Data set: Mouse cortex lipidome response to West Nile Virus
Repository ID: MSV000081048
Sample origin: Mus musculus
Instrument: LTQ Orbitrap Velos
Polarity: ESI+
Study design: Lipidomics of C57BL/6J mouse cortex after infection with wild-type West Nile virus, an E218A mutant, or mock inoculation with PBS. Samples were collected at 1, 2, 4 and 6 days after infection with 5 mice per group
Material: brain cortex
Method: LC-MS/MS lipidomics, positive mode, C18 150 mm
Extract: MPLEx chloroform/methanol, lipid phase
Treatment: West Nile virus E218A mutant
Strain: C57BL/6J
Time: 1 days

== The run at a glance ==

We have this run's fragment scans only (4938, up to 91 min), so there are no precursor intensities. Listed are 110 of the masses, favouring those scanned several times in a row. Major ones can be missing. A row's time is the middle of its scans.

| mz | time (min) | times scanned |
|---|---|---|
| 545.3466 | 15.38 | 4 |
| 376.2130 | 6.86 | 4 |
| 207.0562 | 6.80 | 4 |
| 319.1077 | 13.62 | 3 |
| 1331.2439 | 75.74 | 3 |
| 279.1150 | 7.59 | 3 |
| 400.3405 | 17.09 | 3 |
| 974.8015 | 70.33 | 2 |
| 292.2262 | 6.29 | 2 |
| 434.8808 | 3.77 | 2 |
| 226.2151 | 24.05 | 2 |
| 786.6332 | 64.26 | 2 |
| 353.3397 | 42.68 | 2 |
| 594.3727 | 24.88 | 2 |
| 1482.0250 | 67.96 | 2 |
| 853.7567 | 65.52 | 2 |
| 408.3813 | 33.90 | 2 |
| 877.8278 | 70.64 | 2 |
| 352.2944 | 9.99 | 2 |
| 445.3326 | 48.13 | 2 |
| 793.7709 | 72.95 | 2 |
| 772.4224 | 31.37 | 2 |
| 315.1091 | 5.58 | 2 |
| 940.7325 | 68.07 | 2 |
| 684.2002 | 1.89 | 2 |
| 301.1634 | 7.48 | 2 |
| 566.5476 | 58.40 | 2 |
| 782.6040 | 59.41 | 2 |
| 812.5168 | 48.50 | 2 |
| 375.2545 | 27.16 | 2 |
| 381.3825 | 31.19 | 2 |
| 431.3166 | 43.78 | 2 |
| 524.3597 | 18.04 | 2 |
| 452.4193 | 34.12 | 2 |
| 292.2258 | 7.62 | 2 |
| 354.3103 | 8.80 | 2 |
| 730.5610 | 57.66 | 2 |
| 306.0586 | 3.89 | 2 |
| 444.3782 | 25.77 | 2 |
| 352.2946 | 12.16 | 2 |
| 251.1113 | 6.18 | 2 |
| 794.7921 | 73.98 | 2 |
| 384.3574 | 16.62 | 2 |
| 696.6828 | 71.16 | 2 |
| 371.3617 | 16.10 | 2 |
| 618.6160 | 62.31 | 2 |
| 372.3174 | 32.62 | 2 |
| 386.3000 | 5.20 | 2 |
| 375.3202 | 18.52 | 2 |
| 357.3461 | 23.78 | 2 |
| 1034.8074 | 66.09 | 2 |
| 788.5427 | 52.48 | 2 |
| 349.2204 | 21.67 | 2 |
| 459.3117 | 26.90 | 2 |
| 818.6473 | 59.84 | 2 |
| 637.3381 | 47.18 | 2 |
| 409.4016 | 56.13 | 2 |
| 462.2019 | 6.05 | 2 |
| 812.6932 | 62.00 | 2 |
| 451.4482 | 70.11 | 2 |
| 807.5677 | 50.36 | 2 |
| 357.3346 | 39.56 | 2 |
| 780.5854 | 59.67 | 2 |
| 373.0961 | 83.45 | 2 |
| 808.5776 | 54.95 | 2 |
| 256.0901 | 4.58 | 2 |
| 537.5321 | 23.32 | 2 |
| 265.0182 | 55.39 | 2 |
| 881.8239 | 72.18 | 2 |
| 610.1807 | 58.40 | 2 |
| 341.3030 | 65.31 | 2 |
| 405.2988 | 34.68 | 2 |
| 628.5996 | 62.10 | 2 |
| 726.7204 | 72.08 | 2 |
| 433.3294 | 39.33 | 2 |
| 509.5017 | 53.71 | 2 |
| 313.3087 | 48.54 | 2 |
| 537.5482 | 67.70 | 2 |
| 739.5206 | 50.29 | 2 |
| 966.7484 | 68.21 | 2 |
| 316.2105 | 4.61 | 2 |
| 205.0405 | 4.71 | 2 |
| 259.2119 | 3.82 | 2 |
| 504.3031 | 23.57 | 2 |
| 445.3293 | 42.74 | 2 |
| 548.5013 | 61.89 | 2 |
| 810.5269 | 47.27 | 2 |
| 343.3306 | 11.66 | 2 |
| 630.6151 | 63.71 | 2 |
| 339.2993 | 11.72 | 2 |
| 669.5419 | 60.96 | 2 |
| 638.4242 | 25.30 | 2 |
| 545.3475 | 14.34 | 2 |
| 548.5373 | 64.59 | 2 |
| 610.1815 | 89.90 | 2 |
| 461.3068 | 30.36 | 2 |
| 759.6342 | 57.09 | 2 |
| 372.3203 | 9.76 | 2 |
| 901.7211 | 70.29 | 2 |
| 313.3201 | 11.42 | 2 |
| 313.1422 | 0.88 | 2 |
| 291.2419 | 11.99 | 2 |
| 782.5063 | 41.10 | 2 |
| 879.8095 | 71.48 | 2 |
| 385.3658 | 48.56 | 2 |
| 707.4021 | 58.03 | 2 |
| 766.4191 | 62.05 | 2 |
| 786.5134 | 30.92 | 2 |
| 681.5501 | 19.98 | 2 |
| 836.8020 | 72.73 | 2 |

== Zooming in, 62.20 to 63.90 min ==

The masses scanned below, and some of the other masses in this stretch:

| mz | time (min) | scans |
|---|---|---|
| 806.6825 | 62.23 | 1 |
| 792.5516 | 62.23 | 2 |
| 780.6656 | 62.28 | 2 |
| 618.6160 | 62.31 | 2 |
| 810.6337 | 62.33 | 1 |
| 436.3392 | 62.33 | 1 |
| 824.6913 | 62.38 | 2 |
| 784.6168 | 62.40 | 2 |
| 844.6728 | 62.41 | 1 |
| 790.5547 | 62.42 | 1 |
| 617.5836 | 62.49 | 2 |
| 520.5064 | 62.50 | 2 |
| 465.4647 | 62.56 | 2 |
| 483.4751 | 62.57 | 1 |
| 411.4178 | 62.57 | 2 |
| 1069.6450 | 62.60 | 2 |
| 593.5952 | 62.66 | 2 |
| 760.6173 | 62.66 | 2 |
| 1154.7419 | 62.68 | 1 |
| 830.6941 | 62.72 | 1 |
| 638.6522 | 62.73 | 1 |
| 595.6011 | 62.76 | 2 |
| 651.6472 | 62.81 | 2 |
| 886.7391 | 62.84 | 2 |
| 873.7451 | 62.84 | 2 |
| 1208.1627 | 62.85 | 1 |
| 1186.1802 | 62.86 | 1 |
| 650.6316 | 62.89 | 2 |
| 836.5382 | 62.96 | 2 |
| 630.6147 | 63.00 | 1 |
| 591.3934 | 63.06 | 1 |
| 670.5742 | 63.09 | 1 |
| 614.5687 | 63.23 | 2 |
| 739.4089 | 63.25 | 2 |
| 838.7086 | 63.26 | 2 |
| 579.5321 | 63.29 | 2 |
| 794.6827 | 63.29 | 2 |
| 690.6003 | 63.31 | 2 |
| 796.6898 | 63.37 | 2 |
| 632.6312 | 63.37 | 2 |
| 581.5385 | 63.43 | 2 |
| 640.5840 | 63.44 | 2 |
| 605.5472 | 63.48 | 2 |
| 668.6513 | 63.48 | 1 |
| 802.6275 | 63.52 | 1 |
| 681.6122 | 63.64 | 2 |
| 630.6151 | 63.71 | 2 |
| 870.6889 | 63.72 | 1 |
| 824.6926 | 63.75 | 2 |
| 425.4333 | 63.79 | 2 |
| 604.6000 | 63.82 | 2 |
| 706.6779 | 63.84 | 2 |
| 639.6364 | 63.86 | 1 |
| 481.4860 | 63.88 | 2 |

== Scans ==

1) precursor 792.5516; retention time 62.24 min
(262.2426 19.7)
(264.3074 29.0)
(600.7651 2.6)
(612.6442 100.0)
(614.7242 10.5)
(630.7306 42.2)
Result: Composition C45H79NO8P+; not identified further. This scan alone may not settle the call. Some main peaks are unassigned, so the spectrum may be mixed.

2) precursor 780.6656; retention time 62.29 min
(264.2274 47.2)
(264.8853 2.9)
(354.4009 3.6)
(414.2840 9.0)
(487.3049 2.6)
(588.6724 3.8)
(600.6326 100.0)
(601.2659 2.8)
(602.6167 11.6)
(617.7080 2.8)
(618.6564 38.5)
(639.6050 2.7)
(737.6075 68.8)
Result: Composition C47H90NO7+; not identified further. This scan alone may not settle the call.

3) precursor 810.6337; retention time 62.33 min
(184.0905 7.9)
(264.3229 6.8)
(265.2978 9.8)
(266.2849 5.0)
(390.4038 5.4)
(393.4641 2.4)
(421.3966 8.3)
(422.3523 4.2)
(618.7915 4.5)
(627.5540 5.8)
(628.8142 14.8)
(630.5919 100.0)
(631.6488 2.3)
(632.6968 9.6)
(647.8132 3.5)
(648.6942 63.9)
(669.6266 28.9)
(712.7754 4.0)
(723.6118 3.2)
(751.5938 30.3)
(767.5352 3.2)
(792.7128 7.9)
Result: Best ion formula, uncertain: C47H89NO7P+.
Peak formulas, by exact mass:
  266.2849 C18H36N+
  630.5919 C38H81NO3P+ loss of C9H8O4
  669.6266 C42H86O3P+ loss of C5H3NO4

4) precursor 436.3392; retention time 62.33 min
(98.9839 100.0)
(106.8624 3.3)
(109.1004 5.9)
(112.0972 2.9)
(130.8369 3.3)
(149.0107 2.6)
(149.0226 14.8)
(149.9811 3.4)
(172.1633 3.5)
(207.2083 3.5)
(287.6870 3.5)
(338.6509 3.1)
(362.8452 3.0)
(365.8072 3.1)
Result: Best ion formula, uncertain: C26H46NO4+. This scan alone may not settle the call. Some main peaks are unassigned, so the spectrum may be mixed.

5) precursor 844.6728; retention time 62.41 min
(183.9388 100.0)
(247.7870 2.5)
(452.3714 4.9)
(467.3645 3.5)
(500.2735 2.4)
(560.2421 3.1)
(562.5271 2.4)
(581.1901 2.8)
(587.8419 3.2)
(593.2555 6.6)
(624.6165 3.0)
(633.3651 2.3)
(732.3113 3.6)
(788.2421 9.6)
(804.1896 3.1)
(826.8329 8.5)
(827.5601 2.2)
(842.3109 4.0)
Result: Best ion formula, uncertain: C48H95NO8P+. This scan alone may not settle the call.

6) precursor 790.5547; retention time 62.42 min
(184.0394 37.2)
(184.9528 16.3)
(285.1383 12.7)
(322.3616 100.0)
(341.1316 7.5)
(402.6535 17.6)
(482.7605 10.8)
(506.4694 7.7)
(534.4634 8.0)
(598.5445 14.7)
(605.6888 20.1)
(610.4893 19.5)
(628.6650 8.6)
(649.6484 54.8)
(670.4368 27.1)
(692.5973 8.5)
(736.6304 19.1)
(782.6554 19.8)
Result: Best ion formula, uncertain: C42H81NO10P+.

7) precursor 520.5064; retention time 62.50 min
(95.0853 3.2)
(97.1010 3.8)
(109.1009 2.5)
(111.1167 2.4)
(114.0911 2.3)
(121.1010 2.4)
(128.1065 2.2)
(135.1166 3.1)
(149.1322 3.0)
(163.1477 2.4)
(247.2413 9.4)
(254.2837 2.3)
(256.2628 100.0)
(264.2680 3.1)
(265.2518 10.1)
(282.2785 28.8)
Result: [M+H]+ of C34H65NO2; a weak lead is N-hexadecanoyloctadec-9-enamide, CCCCCCCCC=CCCCCCCCC(=O)NC(=O)CCCCCCCCCCCCCCC or something close to it.
Peak formulas, by exact mass:
  247.2413 C18H31+
  256.2628 C16H34NO+
  265.2518 C18H33O+
  282.2785 C18H36NO+

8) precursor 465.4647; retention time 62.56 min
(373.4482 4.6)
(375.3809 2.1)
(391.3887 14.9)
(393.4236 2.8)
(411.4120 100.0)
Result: Best ion formula, uncertain: C31H61O2+. This ion alone may not settle the call. Some main peaks are unassigned, so the spectrum may be mixed.

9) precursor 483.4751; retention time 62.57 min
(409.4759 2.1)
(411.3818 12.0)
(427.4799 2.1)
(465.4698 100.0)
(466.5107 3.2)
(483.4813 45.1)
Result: Best ion formula, uncertain: C31H63O3+.

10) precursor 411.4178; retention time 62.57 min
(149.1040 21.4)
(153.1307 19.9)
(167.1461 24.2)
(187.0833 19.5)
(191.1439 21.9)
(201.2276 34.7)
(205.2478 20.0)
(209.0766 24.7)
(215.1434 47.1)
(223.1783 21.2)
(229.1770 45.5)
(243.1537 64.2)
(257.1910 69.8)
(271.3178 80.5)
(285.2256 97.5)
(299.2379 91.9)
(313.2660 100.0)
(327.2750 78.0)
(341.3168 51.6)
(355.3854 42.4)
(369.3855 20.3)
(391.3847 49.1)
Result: Best ion formula, uncertain: C27H55O2+. This scan alone may not settle the call. Some main peaks are unassigned, so the spectrum may be mixed.

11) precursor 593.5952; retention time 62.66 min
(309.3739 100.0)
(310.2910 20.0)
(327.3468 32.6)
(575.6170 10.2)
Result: Best ion formula, uncertain: C38H77N2O2+. This scan alone may not settle the call. Some main peaks are unassigned, so the spectrum may be mixed.

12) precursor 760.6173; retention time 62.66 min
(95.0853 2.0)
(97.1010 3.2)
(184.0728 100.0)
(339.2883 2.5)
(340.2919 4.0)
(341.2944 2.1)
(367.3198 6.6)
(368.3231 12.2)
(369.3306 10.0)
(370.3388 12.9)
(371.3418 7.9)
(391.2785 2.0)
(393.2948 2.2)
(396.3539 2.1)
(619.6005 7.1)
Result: Best ion formula, uncertain: C43H87NO7P+.
Peak formulas, by exact mass:
  184.0728 C5H15NO4P+
  367.3198 C23H43O3+
  619.6005 C41H79O3+ loss of C2H8NO4P

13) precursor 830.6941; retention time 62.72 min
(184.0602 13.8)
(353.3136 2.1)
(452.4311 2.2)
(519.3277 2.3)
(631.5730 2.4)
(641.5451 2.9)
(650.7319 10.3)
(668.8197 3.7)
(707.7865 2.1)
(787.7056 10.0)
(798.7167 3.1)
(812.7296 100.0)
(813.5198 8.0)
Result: Best ion formula, uncertain: C48H97NO7P+. This scan alone may not settle the call. Some main peaks are unassigned, so the spectrum may be mixed.

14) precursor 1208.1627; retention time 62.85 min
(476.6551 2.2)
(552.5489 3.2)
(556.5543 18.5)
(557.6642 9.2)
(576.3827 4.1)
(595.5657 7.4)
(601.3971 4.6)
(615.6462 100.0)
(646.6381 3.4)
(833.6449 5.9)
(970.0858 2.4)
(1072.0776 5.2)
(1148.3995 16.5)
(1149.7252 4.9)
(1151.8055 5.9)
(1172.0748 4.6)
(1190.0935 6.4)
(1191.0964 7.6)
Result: Best ion formula, uncertain: C76H152N4NaO4+. This ion alone may not settle the call. Some main peaks are unassigned, so the spectrum may be mixed.

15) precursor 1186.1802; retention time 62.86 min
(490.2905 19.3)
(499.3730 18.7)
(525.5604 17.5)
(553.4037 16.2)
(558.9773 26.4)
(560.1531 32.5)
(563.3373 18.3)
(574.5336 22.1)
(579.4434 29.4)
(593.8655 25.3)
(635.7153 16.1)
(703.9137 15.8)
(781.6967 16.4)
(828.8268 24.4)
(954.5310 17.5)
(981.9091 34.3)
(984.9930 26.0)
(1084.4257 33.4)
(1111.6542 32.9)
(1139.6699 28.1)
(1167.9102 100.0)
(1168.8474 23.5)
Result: Composition C76H153N4O4+; not identified further. This ion alone may not settle the call. Some main peaks are unassigned, so the spectrum may be mixed.

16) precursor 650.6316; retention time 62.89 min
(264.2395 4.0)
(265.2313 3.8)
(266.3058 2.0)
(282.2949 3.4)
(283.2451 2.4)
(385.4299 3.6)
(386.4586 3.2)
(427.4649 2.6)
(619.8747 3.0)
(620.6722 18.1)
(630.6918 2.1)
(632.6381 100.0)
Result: Likely inorganic or metal-containing ion.

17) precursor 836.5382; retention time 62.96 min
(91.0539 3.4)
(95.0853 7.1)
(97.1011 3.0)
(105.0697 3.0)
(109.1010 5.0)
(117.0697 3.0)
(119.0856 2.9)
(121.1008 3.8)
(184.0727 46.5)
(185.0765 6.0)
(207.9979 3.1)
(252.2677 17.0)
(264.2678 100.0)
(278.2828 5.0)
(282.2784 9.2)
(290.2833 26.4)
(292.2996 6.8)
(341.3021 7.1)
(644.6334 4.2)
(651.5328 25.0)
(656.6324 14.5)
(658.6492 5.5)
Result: Probably PS 40:6, C46H78NO10P, as [M+H]+.
Peak formulas, by exact mass:
  95.0853 C7H11+
  109.1010 C8H13+
  184.0727 C5H15NO4P+
  252.2677 C17H34N+
  264.2678 C18H34N+
  278.2828 C19H36N+
  282.2784 C18H36NO+
  290.2833 C20H36N+
  292.2996 C20H38N+

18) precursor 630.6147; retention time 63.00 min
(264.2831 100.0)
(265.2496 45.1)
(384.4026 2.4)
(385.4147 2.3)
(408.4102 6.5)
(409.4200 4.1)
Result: Best ion formula, uncertain: C42H80NO2+. This scan alone may not settle the call.

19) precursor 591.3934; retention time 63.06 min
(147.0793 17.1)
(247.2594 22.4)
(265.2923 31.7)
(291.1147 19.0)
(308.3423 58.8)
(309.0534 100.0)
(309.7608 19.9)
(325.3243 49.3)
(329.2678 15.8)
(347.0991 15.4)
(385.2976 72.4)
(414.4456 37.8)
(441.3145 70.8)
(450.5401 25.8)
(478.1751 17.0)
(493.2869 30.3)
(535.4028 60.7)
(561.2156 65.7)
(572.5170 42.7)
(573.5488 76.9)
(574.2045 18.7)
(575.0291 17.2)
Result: Composition C38H56O3P+; not identified further. This scan alone may not settle the call.

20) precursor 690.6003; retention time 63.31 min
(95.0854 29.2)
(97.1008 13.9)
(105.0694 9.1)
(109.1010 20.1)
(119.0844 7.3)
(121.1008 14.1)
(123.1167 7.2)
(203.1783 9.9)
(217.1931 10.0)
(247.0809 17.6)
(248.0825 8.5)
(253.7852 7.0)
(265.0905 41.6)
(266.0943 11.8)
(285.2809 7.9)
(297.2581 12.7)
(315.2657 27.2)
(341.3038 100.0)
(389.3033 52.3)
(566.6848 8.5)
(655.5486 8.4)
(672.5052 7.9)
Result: C43H80NO5+; most likely C43H76O5 as [M+NH4]+. No structure assigned.
Peak formulas, by exact mass:
  95.0854 C7H11+
  97.1008 C7H13+
  105.0694 C8H9+
  109.1010 C8H13+
  119.0844 C9H11+
  121.1008 C9H13+
  123.1167 C9H15+
  203.1783 C15H23+
  297.2581 C22H33+
  341.3038 C21H41O3+
  389.3033 C25H41O3+

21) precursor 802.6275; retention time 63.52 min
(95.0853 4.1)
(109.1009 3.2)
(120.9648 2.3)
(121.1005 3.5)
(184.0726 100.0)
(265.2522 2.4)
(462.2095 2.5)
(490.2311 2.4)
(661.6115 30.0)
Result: Composition C45H89NO8P+; not identified further. Likely class: Glycerophospholipids.
Peak formulas, by exact mass:
  95.0853 C7H11+
  184.0726 C5H15NO4P+
  661.6115 C43H81O4+ loss of C2H8NO4P

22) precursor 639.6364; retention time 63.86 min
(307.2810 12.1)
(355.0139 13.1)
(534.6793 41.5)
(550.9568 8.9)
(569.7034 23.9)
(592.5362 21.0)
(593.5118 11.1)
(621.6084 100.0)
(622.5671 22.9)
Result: Likely inorganic or metal-containing ion.

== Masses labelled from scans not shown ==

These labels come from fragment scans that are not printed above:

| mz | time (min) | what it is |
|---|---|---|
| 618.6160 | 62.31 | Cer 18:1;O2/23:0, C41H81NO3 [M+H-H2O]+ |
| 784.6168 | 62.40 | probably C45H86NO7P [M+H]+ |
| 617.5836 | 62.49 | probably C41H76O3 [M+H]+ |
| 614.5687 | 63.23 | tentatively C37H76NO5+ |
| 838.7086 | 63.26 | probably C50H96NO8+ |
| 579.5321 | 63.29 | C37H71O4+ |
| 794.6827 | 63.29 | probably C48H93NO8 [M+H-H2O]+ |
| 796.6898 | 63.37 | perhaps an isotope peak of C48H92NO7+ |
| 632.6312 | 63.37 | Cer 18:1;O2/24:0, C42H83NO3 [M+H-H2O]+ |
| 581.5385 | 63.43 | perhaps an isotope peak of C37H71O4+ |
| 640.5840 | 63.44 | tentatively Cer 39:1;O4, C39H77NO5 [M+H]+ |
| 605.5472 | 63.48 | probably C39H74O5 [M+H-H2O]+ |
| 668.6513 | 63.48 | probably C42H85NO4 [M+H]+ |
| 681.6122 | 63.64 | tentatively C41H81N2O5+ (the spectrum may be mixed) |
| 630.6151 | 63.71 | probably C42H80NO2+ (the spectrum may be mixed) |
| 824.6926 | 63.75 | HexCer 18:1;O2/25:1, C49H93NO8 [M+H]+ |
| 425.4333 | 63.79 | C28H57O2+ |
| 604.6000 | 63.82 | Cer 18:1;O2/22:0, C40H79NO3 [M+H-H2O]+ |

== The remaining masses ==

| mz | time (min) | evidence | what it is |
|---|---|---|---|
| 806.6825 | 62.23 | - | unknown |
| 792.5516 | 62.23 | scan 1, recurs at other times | probably C45H79NO8P+ (the spectrum may be mixed) (perhaps background, or a peak's tail) |
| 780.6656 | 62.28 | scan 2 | probably C47H90NO7+ |
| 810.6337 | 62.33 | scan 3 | tentatively C47H89NO7P+ |
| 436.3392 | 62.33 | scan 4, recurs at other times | tentatively C26H46NO4+ (the spectrum may be mixed) (perhaps background, or a peak's tail) |
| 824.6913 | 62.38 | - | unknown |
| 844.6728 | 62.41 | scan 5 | tentatively C48H95NO8P+ |
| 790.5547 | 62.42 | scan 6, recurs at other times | tentatively C42H81NO10P+ (perhaps background, or a peak's tail) |
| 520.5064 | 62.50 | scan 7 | tentatively N-hexadecanoyloctadec-9-enamide or an isomer, C34H65NO2 [M+H]+, usually a lab contaminant |
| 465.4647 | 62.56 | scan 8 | tentatively C31H61O2+ (the spectrum may be mixed) |
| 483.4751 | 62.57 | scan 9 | tentatively C31H63O3+ |
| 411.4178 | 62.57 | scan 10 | tentatively C27H55O2+ (the spectrum may be mixed) |
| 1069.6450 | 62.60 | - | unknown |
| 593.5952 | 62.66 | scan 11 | tentatively C38H77N2O2+ (the spectrum may be mixed) |
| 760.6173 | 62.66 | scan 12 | tentatively C43H87NO7P+ |
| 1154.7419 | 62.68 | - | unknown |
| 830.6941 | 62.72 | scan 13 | tentatively C48H97NO7P+ (the spectrum may be mixed) |
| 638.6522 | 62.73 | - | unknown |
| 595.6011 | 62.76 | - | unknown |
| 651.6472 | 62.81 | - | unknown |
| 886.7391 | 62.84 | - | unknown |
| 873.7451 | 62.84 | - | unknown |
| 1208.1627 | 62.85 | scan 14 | tentatively C76H152N4NaO4+ (the spectrum may be mixed) |
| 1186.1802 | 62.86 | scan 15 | probably C76H153N4O4+ (the spectrum may be mixed) |
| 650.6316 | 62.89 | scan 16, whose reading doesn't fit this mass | unknown |
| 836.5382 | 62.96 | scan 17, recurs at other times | likely PS 40:6, C46H78NO10P [M+H]+ (perhaps background, or a peak's tail) |
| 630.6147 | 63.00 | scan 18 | tentatively C42H80NO2+ |
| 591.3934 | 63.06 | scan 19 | probably C38H56O3P+ |
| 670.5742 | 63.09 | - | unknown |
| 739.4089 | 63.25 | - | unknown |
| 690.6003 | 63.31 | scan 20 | probably C43H76O5 [M+NH4]+ |
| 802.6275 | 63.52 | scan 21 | C45H89NO8P+ |
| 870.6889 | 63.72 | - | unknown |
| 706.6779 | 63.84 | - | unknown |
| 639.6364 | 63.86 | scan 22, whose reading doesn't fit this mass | unknown |
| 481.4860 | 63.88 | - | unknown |